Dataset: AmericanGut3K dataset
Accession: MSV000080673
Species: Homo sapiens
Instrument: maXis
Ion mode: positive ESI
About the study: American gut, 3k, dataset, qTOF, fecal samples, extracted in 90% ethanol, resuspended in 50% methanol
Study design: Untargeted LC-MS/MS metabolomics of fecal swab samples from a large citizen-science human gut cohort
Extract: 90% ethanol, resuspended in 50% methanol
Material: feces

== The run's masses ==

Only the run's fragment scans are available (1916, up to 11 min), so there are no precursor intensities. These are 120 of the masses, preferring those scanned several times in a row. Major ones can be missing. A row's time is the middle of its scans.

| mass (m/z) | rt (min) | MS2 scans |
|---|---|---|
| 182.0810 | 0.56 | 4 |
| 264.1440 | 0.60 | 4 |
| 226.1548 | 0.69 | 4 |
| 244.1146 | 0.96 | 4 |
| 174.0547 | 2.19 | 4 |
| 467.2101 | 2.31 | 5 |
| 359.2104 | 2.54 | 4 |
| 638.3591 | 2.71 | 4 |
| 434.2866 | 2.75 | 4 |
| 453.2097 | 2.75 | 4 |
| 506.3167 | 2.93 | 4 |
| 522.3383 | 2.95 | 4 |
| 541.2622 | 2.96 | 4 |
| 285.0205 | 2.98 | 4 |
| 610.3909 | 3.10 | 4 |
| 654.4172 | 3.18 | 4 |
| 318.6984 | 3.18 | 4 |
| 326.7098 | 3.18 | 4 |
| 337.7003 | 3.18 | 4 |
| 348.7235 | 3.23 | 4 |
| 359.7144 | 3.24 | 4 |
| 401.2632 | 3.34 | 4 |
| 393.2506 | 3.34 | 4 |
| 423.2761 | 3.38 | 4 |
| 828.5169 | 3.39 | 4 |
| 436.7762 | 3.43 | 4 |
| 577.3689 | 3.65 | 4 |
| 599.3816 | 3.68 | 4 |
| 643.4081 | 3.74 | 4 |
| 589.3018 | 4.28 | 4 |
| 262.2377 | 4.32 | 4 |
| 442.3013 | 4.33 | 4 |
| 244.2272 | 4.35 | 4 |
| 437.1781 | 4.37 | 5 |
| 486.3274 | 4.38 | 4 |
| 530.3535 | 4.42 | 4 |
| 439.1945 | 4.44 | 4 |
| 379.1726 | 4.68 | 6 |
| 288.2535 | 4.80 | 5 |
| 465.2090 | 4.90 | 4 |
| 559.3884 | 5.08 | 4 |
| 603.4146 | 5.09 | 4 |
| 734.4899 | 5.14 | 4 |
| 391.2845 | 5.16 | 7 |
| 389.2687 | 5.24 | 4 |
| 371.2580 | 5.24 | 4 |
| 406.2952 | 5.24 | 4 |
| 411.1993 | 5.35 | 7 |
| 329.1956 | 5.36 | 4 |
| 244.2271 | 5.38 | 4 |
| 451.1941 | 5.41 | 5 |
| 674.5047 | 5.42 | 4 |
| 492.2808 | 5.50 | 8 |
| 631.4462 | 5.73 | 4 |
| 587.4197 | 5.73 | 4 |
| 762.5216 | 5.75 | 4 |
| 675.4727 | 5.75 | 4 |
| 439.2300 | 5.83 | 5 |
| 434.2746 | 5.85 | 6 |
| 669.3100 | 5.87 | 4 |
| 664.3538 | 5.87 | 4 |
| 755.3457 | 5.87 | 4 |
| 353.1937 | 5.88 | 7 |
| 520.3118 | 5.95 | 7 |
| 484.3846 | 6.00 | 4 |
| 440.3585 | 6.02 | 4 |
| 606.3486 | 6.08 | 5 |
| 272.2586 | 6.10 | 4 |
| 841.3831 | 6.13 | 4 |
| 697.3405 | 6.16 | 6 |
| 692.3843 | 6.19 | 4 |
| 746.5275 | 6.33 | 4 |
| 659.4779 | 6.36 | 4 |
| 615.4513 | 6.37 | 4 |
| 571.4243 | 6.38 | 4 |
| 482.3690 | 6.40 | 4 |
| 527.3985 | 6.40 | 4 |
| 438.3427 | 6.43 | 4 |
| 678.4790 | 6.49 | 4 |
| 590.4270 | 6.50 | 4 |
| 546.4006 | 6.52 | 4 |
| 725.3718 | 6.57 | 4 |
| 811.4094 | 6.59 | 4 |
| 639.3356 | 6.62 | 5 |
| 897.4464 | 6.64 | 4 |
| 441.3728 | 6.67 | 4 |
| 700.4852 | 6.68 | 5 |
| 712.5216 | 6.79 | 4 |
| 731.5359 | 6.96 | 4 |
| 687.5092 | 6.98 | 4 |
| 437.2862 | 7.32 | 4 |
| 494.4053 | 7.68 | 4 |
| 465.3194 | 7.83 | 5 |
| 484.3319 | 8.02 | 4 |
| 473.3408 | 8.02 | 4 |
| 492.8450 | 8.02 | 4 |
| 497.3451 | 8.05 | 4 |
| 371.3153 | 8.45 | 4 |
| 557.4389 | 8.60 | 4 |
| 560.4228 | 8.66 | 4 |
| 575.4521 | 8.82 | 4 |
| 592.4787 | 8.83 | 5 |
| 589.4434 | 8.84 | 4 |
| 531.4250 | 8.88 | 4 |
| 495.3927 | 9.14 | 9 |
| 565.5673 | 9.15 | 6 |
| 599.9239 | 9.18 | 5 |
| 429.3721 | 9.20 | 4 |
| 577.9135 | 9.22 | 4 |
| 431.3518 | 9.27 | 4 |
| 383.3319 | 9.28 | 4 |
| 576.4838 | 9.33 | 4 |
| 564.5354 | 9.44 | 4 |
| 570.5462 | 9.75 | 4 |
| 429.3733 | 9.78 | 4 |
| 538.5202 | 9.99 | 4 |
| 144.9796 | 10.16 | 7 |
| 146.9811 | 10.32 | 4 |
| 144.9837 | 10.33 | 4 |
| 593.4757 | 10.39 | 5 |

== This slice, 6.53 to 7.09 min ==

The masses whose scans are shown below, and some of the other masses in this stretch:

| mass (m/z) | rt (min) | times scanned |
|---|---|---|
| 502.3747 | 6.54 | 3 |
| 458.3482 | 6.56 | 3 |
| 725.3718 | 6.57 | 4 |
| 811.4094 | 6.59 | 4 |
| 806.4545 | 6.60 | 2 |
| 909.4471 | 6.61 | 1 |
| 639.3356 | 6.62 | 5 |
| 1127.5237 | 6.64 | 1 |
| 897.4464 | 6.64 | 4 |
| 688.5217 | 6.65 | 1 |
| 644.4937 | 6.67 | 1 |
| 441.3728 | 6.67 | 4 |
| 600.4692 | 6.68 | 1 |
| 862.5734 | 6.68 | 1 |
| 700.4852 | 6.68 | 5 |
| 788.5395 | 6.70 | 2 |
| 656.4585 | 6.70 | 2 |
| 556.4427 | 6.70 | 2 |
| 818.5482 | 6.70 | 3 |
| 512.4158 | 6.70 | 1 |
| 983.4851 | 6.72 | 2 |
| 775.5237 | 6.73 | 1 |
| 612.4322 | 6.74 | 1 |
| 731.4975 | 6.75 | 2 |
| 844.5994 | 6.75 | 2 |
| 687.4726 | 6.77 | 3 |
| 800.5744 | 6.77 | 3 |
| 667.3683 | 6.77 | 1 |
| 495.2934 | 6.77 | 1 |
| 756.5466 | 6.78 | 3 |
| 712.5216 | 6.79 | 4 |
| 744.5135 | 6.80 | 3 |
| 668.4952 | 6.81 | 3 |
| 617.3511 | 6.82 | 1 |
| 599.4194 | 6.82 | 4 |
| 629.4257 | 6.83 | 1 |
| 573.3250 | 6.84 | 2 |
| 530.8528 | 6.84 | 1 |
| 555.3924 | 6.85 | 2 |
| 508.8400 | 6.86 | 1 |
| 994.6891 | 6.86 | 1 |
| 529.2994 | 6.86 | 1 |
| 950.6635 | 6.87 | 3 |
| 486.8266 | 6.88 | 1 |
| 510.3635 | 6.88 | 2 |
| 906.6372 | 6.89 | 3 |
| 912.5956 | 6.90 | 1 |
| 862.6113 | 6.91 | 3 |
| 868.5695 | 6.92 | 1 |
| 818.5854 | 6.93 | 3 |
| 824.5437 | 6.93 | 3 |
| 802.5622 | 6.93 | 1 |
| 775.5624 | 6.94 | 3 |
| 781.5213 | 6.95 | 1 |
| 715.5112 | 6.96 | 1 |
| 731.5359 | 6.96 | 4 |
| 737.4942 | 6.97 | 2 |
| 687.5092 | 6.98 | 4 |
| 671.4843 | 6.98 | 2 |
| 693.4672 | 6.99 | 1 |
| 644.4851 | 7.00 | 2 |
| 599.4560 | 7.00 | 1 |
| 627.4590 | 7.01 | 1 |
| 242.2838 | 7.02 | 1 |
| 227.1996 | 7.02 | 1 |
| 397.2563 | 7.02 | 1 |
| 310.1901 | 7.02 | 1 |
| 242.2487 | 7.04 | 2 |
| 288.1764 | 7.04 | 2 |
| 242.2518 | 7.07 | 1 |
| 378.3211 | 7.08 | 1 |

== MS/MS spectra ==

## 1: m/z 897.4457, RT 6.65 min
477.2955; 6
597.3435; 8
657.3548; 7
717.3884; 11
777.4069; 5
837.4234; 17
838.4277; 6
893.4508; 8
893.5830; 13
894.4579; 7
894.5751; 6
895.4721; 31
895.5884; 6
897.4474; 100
Best ion formula, uncertain: C43H70NaO18+. A better scan would help confirm this.

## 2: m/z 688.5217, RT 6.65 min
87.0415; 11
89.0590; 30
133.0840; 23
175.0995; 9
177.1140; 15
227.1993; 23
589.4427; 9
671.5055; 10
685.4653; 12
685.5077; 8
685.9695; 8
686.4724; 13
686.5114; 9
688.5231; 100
The ion is C34H74NO12+. A better scan would help confirm this.

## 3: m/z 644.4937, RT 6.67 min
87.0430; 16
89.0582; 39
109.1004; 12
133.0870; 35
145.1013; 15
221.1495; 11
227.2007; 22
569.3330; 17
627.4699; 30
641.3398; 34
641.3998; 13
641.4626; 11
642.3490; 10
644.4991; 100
Low-mass fragments fit 145.1013 C11H13+, 109.1004 C8H13+, 87.0430 C4H7O2+.

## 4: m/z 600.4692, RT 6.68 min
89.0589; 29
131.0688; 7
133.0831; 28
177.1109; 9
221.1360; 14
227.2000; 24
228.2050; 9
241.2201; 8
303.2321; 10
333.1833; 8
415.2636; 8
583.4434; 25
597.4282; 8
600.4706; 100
Tentatively Polidocanol, CCCCCCCCCCCCOCCOCCOCCOCCOCCOCCOCCOCCOCCO or a related isomer (C30H62O10, [M+NH4]+).

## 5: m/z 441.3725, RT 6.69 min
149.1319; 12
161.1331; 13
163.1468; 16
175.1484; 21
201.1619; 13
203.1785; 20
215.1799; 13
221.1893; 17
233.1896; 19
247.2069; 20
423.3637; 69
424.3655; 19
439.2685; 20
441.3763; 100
Candidate ion formulas, none certain: C30H49O2+, score 0.96. If C30H49O2+: assigned ions: 423.3637 C30H47O+, 233.1896 C16H25O+, 221.1893 C15H25O+, 215.1799 C16H23+, 203.1785 C15H23+, 175.1484 C13H19+, 163.1468 C12H19+, 161.1331 C12H17+, 149.1319 C11H17+.

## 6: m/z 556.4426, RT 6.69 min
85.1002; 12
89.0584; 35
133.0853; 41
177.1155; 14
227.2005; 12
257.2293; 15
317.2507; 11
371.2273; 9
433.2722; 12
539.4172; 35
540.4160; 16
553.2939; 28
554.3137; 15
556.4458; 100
Losses from the precursor: NH3 to 539.4172. Low-mass fragments fit 85.1002 C6H13+.

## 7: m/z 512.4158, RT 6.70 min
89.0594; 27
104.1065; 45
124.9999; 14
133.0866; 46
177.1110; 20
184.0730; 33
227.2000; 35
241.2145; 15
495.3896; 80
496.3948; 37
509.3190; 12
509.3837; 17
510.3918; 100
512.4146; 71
Losses from the precursor: NH3 to 495.3896. Low-mass fragments fit 133.0866 C6H13O3+, 104.1065 C5H14NO+, 89.0594 C4H9O2+.

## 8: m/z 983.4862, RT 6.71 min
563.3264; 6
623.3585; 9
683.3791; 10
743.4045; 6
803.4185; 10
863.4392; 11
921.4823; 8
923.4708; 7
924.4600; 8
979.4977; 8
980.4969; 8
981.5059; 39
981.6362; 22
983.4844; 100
Best ion formula, uncertain: C47H76NaO20+. A better scan would help confirm this.

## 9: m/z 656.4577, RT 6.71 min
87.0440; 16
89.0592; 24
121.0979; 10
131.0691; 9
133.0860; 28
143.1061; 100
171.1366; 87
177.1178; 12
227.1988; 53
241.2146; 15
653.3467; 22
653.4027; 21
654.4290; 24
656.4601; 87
Tentatively CCCCCCCC(=O)OCCOCCOCCOCCOCCOCCOCCOCCOCCOC(=O)CCCCC or a related isomer (C32H62O12, [M+NH4]+). Estimated probability 0.52.
Peak assignments: 656.4601 = precursor; 241.2146 = C15H29O2+; 227.1988 = C14H27O2+; 171.1366 = C10H19O2+; 143.1061 = C8H15O2+; 133.0860 = C6H13O3+; 131.0691 = C6H11O3+; 89.0592 = C4H9O2+; 87.0440 = C4H7O2+
Possible structures for C32H62O12 [M+NH4]+ (probability): 41% CCCCCCCC(=O)OCCOCCOCCOCCOCCOCCOCCOCCOCCOC(=O)CCCCC; 17% CCCCCC(=O)OCCOCCOCCOCCOCCOCCOCCOCCOCCOC(=O)C(CC)CCCC; 4% CCCCCCCCCCCC(=O)OCCOCCOCCOCCOCCOCCOCCOCCOCCOC(C)=O; 38% not listed

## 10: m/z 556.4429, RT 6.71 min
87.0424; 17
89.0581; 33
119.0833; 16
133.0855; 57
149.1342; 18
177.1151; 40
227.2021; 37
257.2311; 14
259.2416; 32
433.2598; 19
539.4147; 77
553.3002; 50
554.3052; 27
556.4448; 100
Best ion formula, uncertain: C28H62NO9+.

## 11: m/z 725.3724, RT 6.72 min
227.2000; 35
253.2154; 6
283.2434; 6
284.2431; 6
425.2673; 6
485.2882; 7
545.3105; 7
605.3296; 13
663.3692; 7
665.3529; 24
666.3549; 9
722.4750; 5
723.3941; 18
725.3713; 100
Best ion formula, uncertain: C35H58NaO14+. A better scan would help confirm this. Estimated probability 0.71.
Peak assignments: 725.3713 = precursor; 663.3692 = C34H56NaO11+ loss of CH2O3; 545.3105 = C29H46NaO8+ loss of C6H12O6; 485.2882 = C27H42NaO6+; 425.2673 = C25H38NaO4+; 253.2154 = C16H29O2+; 227.2000 = C14H27O2+

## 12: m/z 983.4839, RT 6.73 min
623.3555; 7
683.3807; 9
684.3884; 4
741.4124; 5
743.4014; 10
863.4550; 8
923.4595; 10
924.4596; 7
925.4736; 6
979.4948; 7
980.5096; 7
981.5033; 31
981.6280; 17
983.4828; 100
Best ion formula, uncertain: C47H76NaO20+. A better scan would help confirm this. Estimated probability 0.82.
Peak assignments: 983.4828 = precursor; 923.4595 = C45H72NaO18+ loss of C2H4O2; 863.4550 = C40H72NaO18+ loss of C7H4O2; 623.3555 = C35H52NaO8+

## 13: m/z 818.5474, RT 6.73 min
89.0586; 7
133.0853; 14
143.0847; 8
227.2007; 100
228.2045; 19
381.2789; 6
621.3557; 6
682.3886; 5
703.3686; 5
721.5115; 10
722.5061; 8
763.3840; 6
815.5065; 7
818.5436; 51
Ion C39H80NO16+, likely [M+NH4]+ of C39H76O16; structure open. A better scan would help confirm this. Estimated probability 0.88.
Peak assignments: 818.5436 = precursor; 722.5061 = C37H72NO12+; 721.5115 = C38H73O12+; 381.2789 = C26H37O2+; 227.2007 = C14H27O2+; 143.0847 = C11H11+; 133.0853 = C6H13O3+; 89.0586 = C4H9O2+

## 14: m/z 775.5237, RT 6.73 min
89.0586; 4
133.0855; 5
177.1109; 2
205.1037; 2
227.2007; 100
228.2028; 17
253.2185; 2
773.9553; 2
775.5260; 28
Tentatively CCCCCCCCCCCC(=O)OCCOCCOCCOCCOCCOCCOCCOCCOCCOCCOCCOCc1ccccc1 or a related isomer (C41H74O13, [M+H]+). Estimated probability 0.67.
Peak assignments: 775.5260 = precursor; 227.2007 = C14H27O2+; 133.0855 = C6H13O3+; 89.0586 = C4H9O2+

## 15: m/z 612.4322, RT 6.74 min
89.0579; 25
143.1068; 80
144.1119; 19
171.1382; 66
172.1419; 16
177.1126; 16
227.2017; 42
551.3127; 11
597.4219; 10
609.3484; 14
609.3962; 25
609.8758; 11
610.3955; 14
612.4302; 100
Best ion formula, uncertain: C30H62NO11+. A better scan would help confirm this.

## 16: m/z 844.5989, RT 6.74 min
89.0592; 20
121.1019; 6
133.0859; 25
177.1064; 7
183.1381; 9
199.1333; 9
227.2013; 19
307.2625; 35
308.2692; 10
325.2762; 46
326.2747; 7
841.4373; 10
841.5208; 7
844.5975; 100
Best ion formula, uncertain: C42H86NO15+. This ion alone may not settle the call. Estimated probability 0.56.
Peak assignments: 844.5975 = precursor; 325.2762 = C23H35N+•; 307.2625 = C20H35O2+; 227.2013 = C14H27O2+; 199.1333 = C11H19O3+; 183.1381 = C11H19O2+; 133.0859 = C6H13O3+; 121.1019 = C9H13+; 89.0592 = C4H9O2+

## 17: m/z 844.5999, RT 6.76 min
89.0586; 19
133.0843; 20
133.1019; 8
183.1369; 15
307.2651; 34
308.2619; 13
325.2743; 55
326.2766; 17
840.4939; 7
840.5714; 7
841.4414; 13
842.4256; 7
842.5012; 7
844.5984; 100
Best ion formula, uncertain: C42H86NO15+. This ion alone may not settle the call.

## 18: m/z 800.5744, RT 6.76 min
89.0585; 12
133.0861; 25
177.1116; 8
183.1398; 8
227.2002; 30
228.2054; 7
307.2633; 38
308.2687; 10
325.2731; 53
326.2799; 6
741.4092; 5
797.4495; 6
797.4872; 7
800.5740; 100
Best ion formula, uncertain: C48H79O9+. The selected precursor is its M+1 isotope peak. Estimated probability 0.61.

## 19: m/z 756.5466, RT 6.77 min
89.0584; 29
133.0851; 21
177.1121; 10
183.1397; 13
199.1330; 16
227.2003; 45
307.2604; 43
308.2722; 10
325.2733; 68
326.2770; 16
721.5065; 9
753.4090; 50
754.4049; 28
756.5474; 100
Ion C38H78NO13+, likely [M+NH4]+ of C38H74O13; structure open. Estimated probability 0.78.
Peak assignments: 756.5474 = precursor; 721.5065 = C38H73O12+ loss of H2O + NH3; 325.2733 = C20H37O3+; 227.2003 = C14H27O2+; 199.1330 = C11H19O3+; 133.0851 = C6H13O3+
Possible structures for C38H74O13 [M+NH4]+ (probability): 17% CCCCCCC(O)CC=CCCCCCCCC(=O)OCCOCCOCCOCCOCCOCCOCCOCCOCCOCCO (in silico); 83% not listed

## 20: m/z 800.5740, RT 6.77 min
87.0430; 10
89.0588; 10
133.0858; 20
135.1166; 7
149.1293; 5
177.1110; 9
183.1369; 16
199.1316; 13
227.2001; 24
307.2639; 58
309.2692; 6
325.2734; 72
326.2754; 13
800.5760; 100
Low-mass fragments fit 135.1166 C10H15+, 89.0588 C4H9O2+, 87.0430 C4H7O2+.

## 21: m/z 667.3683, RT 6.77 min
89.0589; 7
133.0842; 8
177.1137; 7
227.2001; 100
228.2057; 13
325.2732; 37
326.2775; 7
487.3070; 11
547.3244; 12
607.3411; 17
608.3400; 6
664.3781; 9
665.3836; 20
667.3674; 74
Losses from the precursor: C6H12O6 to 487.3070. Low-mass fragments fit 89.0589 C4H9O2+.

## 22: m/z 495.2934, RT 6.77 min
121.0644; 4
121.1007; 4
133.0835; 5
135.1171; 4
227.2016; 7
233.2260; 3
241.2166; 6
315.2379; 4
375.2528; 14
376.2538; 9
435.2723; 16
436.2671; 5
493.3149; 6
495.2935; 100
Best ion formula, uncertain: C25H44NaO8+. A better scan would help confirm this.

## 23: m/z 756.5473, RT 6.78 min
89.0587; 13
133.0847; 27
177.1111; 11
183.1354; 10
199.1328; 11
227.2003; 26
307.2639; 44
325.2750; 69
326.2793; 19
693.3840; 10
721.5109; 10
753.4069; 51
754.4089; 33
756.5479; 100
Best ion formula, uncertain: C38H78NO13+. Estimated probability 0.80.
Peak assignments: 756.5479 = precursor; 721.5109 = C38H73O12+ loss of H2O + NH3; 307.2639 = C20H35O2+; 227.2003 = C14H27O2+; 199.1328 = C11H19O3+; 133.0847 = C6H13O3+; 89.0587 = C4H9O2+

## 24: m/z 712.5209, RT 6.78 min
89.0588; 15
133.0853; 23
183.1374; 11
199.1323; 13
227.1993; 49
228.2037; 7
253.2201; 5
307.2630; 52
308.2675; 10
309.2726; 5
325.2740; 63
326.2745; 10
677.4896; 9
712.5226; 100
Ion C36H74NO12+, likely [M+NH4]+ of C36H70O12; structure open. Estimated probability 0.73.
Peak assignments: 712.5226 = precursor; 325.2740 = C20H37O3+; 307.2630 = C20H35O2+; 227.1993 = C14H27O2+; 199.1323 = C11H19O3+; 183.1374 = C11H19O2+; 133.0853 = C6H13O3+; 89.0588 = C4H9O2+
Possible structures for C36H70O12 [M+NH4]+ (probability): 16% CCCCCCC(O)CC=CCCCCCCCC(=O)OCCOCCOCCOCCOCCOCCOCCOCCOCCO (in silico); 84% not listed

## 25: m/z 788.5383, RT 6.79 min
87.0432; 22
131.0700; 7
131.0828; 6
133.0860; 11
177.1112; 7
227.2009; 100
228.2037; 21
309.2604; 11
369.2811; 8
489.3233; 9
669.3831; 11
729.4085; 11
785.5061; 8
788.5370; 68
Tentatively CCCCCCCCCCCC(=O)OCCOCCOCCOCCOCCOCCOCCOCCOCCOCCOCCOCCOC(C)=O or a related isomer (C38H74O15, [M+NH4]+). Estimated probability 0.68.
Peak assignments: 788.5370 = precursor; 227.2009 = C14H27O2+; 133.0860 = C6H13O3+; 131.0700 = C6H11O3+; 87.0432 = C4H7O2+

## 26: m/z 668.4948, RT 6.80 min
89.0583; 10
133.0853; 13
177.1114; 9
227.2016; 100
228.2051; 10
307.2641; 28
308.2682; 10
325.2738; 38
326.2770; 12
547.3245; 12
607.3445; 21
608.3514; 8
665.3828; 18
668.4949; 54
Best ion formula, uncertain: C34H70NO11+. The call may need more than this one scan.

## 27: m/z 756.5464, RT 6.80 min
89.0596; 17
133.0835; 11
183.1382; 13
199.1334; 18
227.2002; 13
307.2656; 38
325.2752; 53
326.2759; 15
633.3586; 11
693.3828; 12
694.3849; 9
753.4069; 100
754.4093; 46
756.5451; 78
Best ion formula, uncertain: C38H78NO13+.

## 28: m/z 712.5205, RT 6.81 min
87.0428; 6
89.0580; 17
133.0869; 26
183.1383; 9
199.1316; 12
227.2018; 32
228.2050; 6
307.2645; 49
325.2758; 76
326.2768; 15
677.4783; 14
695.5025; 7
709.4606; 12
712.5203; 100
Best ion formula, uncertain: C36H74NO12+. A better scan would help confirm this. Estimated probability 0.80.
Peak assignments: 712.5203 = precursor; 677.4783 = C36H69O11+ loss of H2O + NH3; 325.2758 = C23H35N+•; 307.2645 = C20H35O2+; 199.1316 = C11H19O3+; 183.1383 = C11H19O2+

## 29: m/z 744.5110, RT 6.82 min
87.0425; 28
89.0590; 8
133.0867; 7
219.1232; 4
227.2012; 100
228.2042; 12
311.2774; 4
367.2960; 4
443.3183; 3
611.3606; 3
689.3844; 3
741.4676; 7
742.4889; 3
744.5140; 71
Best ion formula, uncertain: C36H74NO14+. A better scan would help confirm this. Estimated probability 0.79.
Peak assignments: 744.5140 = precursor; 227.2012 = C14H27O2+; 133.0867 = C6H13O3+; 89.0590 = C4H9O2+

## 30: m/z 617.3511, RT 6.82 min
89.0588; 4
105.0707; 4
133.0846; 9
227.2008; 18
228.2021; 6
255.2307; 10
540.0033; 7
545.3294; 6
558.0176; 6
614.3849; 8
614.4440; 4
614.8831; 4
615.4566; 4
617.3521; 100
Low-mass fragments fit 105.0707 C8H9+, 89.0588 C4H9O2+.

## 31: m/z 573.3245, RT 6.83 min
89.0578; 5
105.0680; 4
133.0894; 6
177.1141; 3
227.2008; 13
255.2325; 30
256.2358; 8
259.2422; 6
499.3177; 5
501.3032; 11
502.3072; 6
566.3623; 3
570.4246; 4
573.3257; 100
Unknown.

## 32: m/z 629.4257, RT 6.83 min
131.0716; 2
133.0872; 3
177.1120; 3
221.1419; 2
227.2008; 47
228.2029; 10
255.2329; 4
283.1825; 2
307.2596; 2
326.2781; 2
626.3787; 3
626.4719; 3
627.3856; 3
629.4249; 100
Best ion formula, uncertain: C34H61O10+. A better scan would help confirm this. Estimated probability 0.79.
Peak assignments: 629.4249 = precursor; 255.2329 = C16H31O2+; 227.2008 = C14H27O2+
Possible structures for C34H60O10 [M+H]+ (probability): 11% CCCCCCCCCCCC(=O)OCCOCCOCCOCCOCCOCCOCCOCCOc1ccccc1; 89% not listed

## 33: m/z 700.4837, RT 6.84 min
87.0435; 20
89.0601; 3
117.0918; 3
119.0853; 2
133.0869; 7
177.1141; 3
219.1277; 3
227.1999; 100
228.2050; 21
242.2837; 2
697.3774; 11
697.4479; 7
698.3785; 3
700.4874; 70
[M+NH4]+ of C34H66O13; probably CCCCCCCCCCCC(=O)OCCOCCOCCOCCOCCOCCOCCOCCOCCOCCOC(C)=O or a near isomer. Estimated probability 0.75. Class: Fatty Acyls.
Peak assignments: 700.4874 = precursor; 227.1999 = C14H27O2+; 87.0435 = C4H7O2+

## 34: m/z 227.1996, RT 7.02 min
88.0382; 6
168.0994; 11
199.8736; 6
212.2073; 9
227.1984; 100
Best ion formula, uncertain: C14H27O2+.

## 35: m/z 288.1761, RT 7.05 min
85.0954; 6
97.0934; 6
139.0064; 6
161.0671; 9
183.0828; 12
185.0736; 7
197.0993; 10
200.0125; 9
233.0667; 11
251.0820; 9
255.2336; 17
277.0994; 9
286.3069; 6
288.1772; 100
Losses from the precursor: C8H13NO5 to 85.0954.

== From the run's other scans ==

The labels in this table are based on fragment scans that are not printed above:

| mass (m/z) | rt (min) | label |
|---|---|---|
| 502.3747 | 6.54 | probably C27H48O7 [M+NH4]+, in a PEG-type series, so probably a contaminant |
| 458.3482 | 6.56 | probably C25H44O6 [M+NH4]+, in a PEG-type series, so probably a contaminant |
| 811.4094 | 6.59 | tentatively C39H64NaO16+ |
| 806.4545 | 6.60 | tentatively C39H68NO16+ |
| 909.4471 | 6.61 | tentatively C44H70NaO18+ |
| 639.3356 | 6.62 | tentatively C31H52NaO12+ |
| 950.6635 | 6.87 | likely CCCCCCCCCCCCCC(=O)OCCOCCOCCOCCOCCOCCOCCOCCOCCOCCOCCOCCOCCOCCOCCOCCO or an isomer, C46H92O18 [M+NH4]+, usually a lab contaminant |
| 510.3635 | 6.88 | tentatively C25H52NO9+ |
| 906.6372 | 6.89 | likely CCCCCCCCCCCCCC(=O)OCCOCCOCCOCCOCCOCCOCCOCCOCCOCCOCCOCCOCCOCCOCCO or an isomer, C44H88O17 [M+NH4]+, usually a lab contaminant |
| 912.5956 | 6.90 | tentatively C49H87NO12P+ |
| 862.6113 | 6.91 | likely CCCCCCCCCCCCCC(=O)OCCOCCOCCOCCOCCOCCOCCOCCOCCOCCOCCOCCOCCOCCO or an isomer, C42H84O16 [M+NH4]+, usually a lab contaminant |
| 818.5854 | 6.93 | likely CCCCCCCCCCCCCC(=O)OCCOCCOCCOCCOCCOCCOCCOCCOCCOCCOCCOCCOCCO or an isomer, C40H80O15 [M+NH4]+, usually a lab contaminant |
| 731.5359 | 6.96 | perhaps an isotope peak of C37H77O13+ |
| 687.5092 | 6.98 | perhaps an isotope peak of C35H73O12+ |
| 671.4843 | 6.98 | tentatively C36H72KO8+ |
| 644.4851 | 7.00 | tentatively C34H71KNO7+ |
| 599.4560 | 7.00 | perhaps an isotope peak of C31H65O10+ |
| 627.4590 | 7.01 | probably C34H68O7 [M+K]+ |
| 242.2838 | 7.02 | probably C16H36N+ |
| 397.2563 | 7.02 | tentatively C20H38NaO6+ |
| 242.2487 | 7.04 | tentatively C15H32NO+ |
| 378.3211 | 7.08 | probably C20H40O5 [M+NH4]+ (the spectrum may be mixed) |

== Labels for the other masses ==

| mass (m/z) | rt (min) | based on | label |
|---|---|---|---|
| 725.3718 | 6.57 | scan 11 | tentatively C35H58NaO14+ |
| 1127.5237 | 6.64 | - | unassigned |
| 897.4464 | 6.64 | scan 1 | tentatively C43H70NaO18+ |
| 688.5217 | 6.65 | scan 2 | probably C34H74NO12+, in a PEG-type series, so probably a contaminant |
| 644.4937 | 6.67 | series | probably an ethoxylated polymer, in a series 44.026 Da apart in neutral mass |
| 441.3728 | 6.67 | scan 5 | unassigned |
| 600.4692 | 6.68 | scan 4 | tentatively Polidocanol or an isomer, C30H62O10 [M+NH4]+, usually a lab contaminant |
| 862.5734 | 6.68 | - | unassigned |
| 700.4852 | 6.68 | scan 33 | likely CCCCCCCCCCCC(=O)OCCOCCOCCOCCOCCOCCOCCOCCOCCOCCOC(C)=O or an isomer, C34H66O13 [M+NH4]+, usually a lab contaminant |
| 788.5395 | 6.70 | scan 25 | tentatively CCCCCCCCCCCC(=O)OCCOCCOCCOCCOCCOCCOCCOCCOCCOCCOCCOCCOC(C)=O or an isomer, C38H74O15 [M+NH4]+, usually a lab contaminant |
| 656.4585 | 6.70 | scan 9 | tentatively CCCCCCCC(=O)OCCOCCOCCOCCOCCOCCOCCOCCOCCOC(=O)CCCCC or an isomer, C32H62O12 [M+NH4]+, usually a lab contaminant |
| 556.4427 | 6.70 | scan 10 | tentatively C28H62NO9+, in a PEG-type series, so probably a contaminant |
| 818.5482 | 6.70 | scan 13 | probably C39H76O16 [M+NH4]+ |
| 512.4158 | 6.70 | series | probably an ethoxylated polymer, in a series 44.026 Da apart in neutral mass |
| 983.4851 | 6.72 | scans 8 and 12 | tentatively C47H76NaO20+ |
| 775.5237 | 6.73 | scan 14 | tentatively CCCCCCCCCCCC(=O)OCCOCCOCCOCCOCCOCCOCCOCCOCCOCCOCCOCc1ccccc1 or an isomer, C41H74O13 [M+H]+, usually a lab contaminant |
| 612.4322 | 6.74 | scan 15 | tentatively C30H62NO11+ |
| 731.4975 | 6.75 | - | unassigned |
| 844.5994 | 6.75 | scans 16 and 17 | tentatively C42H86NO15+ |
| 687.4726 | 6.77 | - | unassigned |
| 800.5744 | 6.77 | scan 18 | perhaps an isotope peak of C48H79O9+ |
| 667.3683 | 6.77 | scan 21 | unassigned |
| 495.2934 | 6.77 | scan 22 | tentatively C25H44NaO8+ |
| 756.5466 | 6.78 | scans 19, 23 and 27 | probably C38H74O13 [M+NH4]+ |
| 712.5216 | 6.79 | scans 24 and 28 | probably C36H70O12 [M+NH4]+ |
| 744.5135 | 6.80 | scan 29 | tentatively C36H74NO14+ |
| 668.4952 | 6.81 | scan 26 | tentatively C34H70NO11+ |
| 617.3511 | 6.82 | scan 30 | unassigned |
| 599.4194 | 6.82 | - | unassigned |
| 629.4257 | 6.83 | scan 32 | tentatively C34H61O10+ |
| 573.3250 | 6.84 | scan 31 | unassigned |
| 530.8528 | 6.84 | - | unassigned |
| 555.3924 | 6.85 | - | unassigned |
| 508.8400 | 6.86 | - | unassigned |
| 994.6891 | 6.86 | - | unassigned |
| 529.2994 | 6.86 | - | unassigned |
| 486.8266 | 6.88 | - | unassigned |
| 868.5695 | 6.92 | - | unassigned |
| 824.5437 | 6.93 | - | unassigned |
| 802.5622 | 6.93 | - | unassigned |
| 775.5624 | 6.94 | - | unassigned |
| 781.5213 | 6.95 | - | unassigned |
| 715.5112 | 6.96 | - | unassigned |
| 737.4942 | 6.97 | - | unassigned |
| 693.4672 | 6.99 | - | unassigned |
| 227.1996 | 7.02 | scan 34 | tentatively C14H27O2+ |
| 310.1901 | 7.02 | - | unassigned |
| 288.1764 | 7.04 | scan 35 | unassigned |
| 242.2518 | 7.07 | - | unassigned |